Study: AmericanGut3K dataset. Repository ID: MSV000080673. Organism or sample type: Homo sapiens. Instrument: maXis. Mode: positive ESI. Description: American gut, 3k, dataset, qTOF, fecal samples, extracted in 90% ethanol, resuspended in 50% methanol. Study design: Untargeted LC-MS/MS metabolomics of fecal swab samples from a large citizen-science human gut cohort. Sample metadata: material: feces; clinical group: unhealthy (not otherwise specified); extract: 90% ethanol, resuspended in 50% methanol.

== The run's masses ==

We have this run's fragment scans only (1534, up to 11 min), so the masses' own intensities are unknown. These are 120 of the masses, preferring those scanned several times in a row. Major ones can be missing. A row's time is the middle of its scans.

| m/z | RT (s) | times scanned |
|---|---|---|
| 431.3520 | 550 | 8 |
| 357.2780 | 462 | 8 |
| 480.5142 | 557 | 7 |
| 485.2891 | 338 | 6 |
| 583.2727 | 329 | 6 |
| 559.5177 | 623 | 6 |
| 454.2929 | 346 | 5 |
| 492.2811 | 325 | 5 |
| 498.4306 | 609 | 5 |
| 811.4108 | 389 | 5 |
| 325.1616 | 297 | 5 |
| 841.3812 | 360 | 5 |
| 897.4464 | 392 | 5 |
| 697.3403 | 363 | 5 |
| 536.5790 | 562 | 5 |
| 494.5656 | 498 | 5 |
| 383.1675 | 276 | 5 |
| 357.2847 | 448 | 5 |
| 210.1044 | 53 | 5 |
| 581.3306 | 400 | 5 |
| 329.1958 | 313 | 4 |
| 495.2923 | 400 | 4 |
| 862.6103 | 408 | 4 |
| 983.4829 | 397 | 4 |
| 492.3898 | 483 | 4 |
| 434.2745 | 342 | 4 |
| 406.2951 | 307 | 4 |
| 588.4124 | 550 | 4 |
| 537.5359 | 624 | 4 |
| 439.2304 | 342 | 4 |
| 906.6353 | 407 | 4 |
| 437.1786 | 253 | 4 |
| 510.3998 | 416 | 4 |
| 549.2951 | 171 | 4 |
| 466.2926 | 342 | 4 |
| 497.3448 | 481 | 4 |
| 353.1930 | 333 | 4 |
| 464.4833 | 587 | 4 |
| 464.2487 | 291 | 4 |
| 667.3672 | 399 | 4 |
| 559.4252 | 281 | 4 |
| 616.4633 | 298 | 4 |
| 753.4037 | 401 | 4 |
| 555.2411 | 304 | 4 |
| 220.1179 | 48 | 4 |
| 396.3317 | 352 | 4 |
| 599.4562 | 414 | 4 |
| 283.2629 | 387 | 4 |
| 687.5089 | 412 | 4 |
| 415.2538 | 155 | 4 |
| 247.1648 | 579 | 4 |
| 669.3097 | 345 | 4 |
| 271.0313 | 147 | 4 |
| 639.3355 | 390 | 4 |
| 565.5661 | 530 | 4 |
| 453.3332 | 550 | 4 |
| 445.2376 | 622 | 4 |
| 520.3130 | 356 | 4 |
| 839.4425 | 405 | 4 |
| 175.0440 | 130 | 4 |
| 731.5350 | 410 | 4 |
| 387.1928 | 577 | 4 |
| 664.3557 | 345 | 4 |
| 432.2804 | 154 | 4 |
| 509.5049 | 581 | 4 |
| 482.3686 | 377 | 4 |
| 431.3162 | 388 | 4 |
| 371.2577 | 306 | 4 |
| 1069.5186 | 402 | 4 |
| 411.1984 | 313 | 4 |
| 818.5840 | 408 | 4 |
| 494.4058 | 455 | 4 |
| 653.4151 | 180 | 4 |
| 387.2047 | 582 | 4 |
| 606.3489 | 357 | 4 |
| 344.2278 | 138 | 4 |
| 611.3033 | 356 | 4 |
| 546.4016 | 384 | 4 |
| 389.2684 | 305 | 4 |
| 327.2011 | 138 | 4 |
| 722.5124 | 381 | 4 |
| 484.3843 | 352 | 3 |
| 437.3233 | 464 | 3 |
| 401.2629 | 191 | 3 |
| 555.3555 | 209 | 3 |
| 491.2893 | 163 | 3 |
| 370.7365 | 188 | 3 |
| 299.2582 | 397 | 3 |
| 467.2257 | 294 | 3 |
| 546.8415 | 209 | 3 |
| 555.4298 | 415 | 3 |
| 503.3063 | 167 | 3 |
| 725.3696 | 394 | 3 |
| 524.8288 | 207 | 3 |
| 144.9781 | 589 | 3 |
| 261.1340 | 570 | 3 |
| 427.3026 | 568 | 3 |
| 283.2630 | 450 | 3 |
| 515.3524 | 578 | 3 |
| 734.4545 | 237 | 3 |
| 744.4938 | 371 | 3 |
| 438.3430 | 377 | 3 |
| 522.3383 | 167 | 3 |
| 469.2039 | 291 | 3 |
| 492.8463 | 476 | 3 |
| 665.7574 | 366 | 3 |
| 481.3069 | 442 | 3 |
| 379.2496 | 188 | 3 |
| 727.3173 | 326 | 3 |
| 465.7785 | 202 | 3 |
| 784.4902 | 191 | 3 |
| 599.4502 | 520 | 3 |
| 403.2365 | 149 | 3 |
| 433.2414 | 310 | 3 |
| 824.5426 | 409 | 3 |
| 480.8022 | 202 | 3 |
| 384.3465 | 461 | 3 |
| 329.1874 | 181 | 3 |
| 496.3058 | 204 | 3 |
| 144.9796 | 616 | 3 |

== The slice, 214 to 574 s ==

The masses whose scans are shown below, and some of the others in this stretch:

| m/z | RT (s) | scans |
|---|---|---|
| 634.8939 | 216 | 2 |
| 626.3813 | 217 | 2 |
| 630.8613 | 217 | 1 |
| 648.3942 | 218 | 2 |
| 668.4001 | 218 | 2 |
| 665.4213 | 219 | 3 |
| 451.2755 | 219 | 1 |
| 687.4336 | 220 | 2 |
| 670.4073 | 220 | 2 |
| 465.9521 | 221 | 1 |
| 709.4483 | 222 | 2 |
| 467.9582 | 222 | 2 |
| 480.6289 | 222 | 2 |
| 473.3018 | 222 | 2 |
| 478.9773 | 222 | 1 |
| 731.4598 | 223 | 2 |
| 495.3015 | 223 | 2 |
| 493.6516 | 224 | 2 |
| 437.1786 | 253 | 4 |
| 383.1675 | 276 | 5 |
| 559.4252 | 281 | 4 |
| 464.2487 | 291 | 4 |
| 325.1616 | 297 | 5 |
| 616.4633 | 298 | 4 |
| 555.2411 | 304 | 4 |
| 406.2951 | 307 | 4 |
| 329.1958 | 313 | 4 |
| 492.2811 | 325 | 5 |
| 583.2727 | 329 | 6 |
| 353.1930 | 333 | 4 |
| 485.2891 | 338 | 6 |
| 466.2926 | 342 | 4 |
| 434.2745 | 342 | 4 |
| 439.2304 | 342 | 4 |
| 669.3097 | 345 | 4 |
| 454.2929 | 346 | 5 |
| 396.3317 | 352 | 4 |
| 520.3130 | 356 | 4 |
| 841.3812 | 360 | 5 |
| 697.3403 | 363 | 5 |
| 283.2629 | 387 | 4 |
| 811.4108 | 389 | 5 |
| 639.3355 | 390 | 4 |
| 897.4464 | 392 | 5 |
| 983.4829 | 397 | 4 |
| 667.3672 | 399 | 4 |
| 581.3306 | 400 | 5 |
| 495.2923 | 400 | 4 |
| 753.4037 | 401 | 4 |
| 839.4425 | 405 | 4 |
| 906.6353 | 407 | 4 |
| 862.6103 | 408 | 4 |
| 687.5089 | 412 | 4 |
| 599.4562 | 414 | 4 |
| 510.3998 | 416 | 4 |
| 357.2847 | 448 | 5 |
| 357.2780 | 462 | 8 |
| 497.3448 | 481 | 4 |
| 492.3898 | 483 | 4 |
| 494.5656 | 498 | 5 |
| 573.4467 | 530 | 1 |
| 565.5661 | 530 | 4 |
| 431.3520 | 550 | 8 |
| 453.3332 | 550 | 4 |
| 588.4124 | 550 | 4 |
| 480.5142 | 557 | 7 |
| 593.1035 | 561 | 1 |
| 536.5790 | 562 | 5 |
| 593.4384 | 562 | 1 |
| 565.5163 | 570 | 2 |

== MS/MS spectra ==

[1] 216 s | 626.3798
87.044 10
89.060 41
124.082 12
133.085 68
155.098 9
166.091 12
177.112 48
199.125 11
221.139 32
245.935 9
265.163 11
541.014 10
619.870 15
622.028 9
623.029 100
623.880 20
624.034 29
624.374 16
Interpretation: By mass alone: 89.060 C4H9O2+, 87.044 C4H7O2+. Possible markers: 89.060 (polyethylene glycol unit).

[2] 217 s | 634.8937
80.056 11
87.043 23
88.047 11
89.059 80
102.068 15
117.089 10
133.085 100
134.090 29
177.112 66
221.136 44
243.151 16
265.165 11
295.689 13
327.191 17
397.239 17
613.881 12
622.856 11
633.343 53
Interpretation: By mass alone: 89.059 C4H9O2+, 87.043 C4H7O2+. Possible markers: 89.059 (polyethylene glycol unit).

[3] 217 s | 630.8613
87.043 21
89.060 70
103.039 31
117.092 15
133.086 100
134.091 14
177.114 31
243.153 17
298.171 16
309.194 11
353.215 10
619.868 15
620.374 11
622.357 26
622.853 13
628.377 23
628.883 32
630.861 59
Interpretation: By mass alone: 103.039 C4H7O3+, 89.060 C4H9O2+, 87.043 C4H7O2+. Possible markers: 89.060 (polyethylene glycol unit).

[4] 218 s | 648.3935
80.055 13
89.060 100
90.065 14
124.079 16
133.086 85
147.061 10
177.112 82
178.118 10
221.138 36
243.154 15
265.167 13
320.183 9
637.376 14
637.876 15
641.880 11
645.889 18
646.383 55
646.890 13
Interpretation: Best ion formula, uncertain: C32H58NO12+. Confidence 0.84.
Assigned peaks: 320.183: C18H26NO4+; 265.167: C15H23NO3+•; 221.138: C10H21O5+; 89.060: C4H9O2+

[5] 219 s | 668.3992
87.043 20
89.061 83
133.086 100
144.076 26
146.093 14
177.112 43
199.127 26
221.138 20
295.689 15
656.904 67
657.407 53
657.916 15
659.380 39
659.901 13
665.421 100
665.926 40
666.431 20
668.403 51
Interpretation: By mass alone: 144.076 C5H10N3O2+, 87.043 C4H7O2+.

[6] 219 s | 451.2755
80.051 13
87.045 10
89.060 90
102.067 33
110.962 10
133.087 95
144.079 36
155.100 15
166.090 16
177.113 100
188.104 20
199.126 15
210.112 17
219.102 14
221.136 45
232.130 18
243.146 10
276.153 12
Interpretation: By mass alone: 89.060 C4H9O2+. Possible markers: 89.060 (polyethylene glycol unit).

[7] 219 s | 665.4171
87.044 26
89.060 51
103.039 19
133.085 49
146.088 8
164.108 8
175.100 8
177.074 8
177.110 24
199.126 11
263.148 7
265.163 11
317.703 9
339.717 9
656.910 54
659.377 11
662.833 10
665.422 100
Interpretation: Best ion formula, uncertain: C32H61N2O12+. Another ion of the same compound would help confirm this.

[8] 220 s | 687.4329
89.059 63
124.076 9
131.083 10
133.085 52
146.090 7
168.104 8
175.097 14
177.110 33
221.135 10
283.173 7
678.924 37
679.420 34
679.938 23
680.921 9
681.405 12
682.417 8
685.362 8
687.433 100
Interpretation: By mass alone: 124.076 C7H10NO+, 89.059 C4H9O2+. Possible markers: 89.059 (polyethylene glycol unit).

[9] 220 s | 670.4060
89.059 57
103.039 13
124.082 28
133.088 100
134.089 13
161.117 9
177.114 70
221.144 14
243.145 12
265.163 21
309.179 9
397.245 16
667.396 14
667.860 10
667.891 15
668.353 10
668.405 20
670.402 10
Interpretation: By mass alone: 161.117 C8H17O3+, 103.039 C4H7O3+, 89.059 C4H9O2+. Possible markers: 89.059 (polyethylene glycol unit).

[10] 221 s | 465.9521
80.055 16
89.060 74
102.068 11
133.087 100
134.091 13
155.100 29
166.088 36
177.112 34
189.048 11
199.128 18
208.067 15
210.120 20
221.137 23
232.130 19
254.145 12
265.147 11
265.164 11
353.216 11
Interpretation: By mass alone: 89.060 C4H9O2+. Possible markers: 89.060 (polyethylene glycol unit).

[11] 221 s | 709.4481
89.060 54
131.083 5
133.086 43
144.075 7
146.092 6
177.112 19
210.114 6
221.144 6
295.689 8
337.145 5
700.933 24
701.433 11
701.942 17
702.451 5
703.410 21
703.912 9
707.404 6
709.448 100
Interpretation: Best ion formula, uncertain: C34H65N2O13+. Another ion of the same compound would help confirm this. Confidence 0.71.
Assigned peaks: 709.448: C34H65N2O13+ (precursor); 210.114: C14H14N2+•; 89.060: C4H9O2+

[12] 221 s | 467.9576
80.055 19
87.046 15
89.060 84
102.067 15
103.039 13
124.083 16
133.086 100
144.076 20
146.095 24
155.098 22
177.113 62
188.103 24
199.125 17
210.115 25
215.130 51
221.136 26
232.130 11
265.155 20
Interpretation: By mass alone: 144.076 C5H10N3O2+, 103.039 C4H7O3+, 89.060 C4H9O2+. Possible markers: 89.060 (polyethylene glycol unit).

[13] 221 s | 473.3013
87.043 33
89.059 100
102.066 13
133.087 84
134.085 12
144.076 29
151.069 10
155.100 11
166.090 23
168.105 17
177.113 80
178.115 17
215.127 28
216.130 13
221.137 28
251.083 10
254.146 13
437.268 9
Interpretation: By mass alone: 89.059 C4H9O2+, 87.043 C4H7O2+. Possible markers: 89.059 (polyethylene glycol unit).

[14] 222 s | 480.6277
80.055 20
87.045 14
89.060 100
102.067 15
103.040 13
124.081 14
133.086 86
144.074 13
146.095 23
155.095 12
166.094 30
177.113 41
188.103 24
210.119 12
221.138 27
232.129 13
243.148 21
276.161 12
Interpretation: By mass alone: 146.095 C10H12N+, 89.060 C4H9O2+, 87.045 C4H7O2+. Possible markers: 89.060 (polyethylene glycol unit).

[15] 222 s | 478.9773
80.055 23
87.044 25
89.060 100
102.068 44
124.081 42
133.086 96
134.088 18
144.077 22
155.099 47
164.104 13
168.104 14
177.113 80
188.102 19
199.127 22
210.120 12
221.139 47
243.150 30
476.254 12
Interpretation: By mass alone: 89.060 C4H9O2+, 87.044 C4H7O2+. Possible markers: 89.060 (polyethylene glycol unit).

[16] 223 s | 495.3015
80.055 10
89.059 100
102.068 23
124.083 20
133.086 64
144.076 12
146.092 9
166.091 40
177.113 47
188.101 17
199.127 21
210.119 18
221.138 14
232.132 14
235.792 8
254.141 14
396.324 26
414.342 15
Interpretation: By mass alone: 146.092 C5H12N3O2+, 144.076 C5H10N3O2+, 89.059 C4H9O2+. Possible markers: 89.059 (polyethylene glycol unit).

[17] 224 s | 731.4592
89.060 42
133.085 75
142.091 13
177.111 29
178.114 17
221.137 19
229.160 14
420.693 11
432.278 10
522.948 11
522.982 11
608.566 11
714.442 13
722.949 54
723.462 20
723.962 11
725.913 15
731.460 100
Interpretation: By mass alone: 89.060 C4H9O2+. Possible markers: 89.060 (polyethylene glycol unit).

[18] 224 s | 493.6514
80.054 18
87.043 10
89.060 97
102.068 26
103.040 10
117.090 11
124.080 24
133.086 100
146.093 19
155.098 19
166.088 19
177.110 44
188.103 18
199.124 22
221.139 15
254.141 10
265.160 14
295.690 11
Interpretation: By mass alone: 103.040 C4H7O3+, 89.060 C4H9O2+, 87.043 C4H7O2+. Possible markers: 89.060 (polyethylene glycol unit).

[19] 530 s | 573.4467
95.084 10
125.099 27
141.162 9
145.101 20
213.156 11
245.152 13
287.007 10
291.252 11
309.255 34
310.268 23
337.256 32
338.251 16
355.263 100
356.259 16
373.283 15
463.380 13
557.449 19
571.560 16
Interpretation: By mass alone: 145.101 C11H13+.

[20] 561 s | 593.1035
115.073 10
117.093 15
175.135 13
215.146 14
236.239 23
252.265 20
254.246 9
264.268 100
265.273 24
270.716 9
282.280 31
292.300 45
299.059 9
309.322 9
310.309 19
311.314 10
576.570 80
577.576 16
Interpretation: Unknown.

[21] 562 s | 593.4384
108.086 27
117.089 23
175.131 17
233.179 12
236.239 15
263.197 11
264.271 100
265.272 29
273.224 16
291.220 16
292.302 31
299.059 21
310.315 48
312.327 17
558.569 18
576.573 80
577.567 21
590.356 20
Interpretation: Best ion formula, uncertain: C30H61N2O9+. A better scan would help confirm this. Much of the strong signal is not assigned to this ion.

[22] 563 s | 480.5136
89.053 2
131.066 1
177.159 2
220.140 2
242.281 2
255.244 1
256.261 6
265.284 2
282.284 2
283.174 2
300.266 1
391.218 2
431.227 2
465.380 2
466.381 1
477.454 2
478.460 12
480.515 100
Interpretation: Best ion formula, uncertain: C32H66NO+.

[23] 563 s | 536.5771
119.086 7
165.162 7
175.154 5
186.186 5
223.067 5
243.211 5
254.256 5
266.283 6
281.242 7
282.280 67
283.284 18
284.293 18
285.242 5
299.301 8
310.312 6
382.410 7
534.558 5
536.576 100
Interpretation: Best ion formula, uncertain: C36H74NO+. Confidence 0.60.
Assigned peaks: 536.576: C36H74NO+ (precursor); 284.293: C18H38NO+; 282.280: C18H36NO+; 266.283: C18H36N+; 186.186: C11H24NO+
Possible structures for C36H73NO [M+H]+ (probability): 0.38 N-octadecyloctadecan-1-imine oxide, CCCCCCCCCCCCCCCCCC=[N+]([O-])CCCCCCCCCCCCCCCCCC; 0.05 N-octadecyloctadecanamide, CCCCCCCCCCCCCCCCCCNC(=O)CCCCCCCCCCCCCCCCC; 0.57 something else

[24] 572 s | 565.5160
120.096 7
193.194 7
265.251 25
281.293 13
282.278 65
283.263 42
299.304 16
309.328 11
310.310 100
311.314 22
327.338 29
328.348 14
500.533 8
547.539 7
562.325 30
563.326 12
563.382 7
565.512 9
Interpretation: Best ion formula, uncertain: C36H69O4+. A better scan would help confirm this. Much of the strong signal is not assigned to this ion.

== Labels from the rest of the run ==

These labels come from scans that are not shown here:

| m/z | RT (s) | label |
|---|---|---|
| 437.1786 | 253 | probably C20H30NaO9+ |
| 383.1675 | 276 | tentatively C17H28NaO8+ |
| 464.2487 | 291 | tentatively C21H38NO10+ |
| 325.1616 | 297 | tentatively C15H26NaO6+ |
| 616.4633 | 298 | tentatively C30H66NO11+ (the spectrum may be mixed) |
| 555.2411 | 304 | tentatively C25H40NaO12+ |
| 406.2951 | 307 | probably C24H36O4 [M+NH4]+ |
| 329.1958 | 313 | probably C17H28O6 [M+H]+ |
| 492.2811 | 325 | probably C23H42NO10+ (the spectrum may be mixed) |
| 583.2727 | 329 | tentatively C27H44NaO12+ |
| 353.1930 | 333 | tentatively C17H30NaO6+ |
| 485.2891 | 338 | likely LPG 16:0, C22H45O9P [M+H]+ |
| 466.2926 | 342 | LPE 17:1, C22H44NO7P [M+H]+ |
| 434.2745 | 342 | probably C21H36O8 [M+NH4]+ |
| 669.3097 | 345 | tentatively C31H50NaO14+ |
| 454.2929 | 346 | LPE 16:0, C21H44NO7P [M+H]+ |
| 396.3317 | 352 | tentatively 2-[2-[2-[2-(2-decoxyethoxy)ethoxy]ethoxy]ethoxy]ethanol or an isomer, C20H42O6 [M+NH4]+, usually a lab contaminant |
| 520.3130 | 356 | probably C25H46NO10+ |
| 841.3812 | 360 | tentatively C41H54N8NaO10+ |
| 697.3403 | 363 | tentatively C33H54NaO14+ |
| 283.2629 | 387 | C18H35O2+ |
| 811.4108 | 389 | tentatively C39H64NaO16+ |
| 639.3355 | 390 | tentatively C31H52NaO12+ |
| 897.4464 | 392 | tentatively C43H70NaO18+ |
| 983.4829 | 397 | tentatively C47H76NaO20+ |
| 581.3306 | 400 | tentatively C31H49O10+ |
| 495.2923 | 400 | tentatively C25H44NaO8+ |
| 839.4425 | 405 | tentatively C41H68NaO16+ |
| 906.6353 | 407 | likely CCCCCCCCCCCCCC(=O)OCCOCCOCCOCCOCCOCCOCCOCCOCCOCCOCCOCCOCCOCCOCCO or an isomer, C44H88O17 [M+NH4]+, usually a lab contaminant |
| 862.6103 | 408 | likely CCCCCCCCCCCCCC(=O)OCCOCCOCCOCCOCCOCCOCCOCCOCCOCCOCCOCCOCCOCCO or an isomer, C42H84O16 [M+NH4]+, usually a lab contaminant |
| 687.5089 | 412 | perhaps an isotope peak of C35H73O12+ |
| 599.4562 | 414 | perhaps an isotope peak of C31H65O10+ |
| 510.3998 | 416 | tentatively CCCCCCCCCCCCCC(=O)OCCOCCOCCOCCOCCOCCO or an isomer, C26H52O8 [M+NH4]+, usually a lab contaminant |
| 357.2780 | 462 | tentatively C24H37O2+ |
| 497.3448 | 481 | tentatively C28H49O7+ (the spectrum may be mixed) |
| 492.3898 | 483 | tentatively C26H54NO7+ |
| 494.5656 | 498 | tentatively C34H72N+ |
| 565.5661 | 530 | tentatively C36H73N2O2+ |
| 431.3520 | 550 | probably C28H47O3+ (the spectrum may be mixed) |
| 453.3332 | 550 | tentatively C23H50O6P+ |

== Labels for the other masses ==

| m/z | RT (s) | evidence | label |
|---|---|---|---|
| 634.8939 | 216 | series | likely a PEG-type polymer or detergent, one of a series with steps of C2H4O |
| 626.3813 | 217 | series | likely a PEG-type polymer or detergent, one of a series with steps of C2H4O |
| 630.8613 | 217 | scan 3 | unknown |
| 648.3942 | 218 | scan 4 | tentatively C32H58NO12+, in a PEG-type series, so probably a contaminant |
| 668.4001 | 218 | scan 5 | unknown |
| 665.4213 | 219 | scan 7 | tentatively C32H61N2O12+ |
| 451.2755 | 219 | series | likely a PEG-type polymer or detergent, one of a series with steps of C2H4O |
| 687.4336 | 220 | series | likely a PEG-type polymer or detergent, one of a series with steps of C2H4O |
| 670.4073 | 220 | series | likely a PEG-type polymer or detergent, one of a series with steps of C2H4O |
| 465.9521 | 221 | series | likely a PEG-type polymer or detergent, one of a series with steps of C2H4O |
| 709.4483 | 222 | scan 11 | tentatively C34H65N2O13+ |
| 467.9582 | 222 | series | likely a PEG-type polymer or detergent, one of a series with steps of C2H4O |
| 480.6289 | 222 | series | likely a PEG-type polymer or detergent, one of a series with steps of C2H4O |
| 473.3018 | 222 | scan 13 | unknown |
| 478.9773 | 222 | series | likely a PEG-type polymer or detergent, one of a series with steps of C2H4O |
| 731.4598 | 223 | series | likely a PEG-type polymer or detergent, one of a series with steps of C2H4O |
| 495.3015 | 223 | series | likely a PEG-type polymer or detergent, one of a series with steps of C2H4O |
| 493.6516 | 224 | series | likely a PEG-type polymer or detergent, one of a series with steps of C2H4O |
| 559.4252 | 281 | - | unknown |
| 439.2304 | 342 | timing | probably [M+Na]+ of the molecule that gives 434.2745 (C21H36O8) |
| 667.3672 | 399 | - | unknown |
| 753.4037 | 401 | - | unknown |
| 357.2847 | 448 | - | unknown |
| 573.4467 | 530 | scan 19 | unknown |
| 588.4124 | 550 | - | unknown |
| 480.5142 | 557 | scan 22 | tentatively C32H66NO+ |
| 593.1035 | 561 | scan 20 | unknown |
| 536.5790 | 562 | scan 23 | tentatively C36H74NO+ |
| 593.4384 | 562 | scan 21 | tentatively C30H61N2O9+ (the spectrum may be mixed) |
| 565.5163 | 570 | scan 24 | tentatively C36H69O4+ (the spectrum may be mixed) |

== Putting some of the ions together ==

- At 342 s, 2 masses probably come from one molecule, C21H36O8: 434.2745 [M+NH4]+ and 439.2304 [M+Na]+.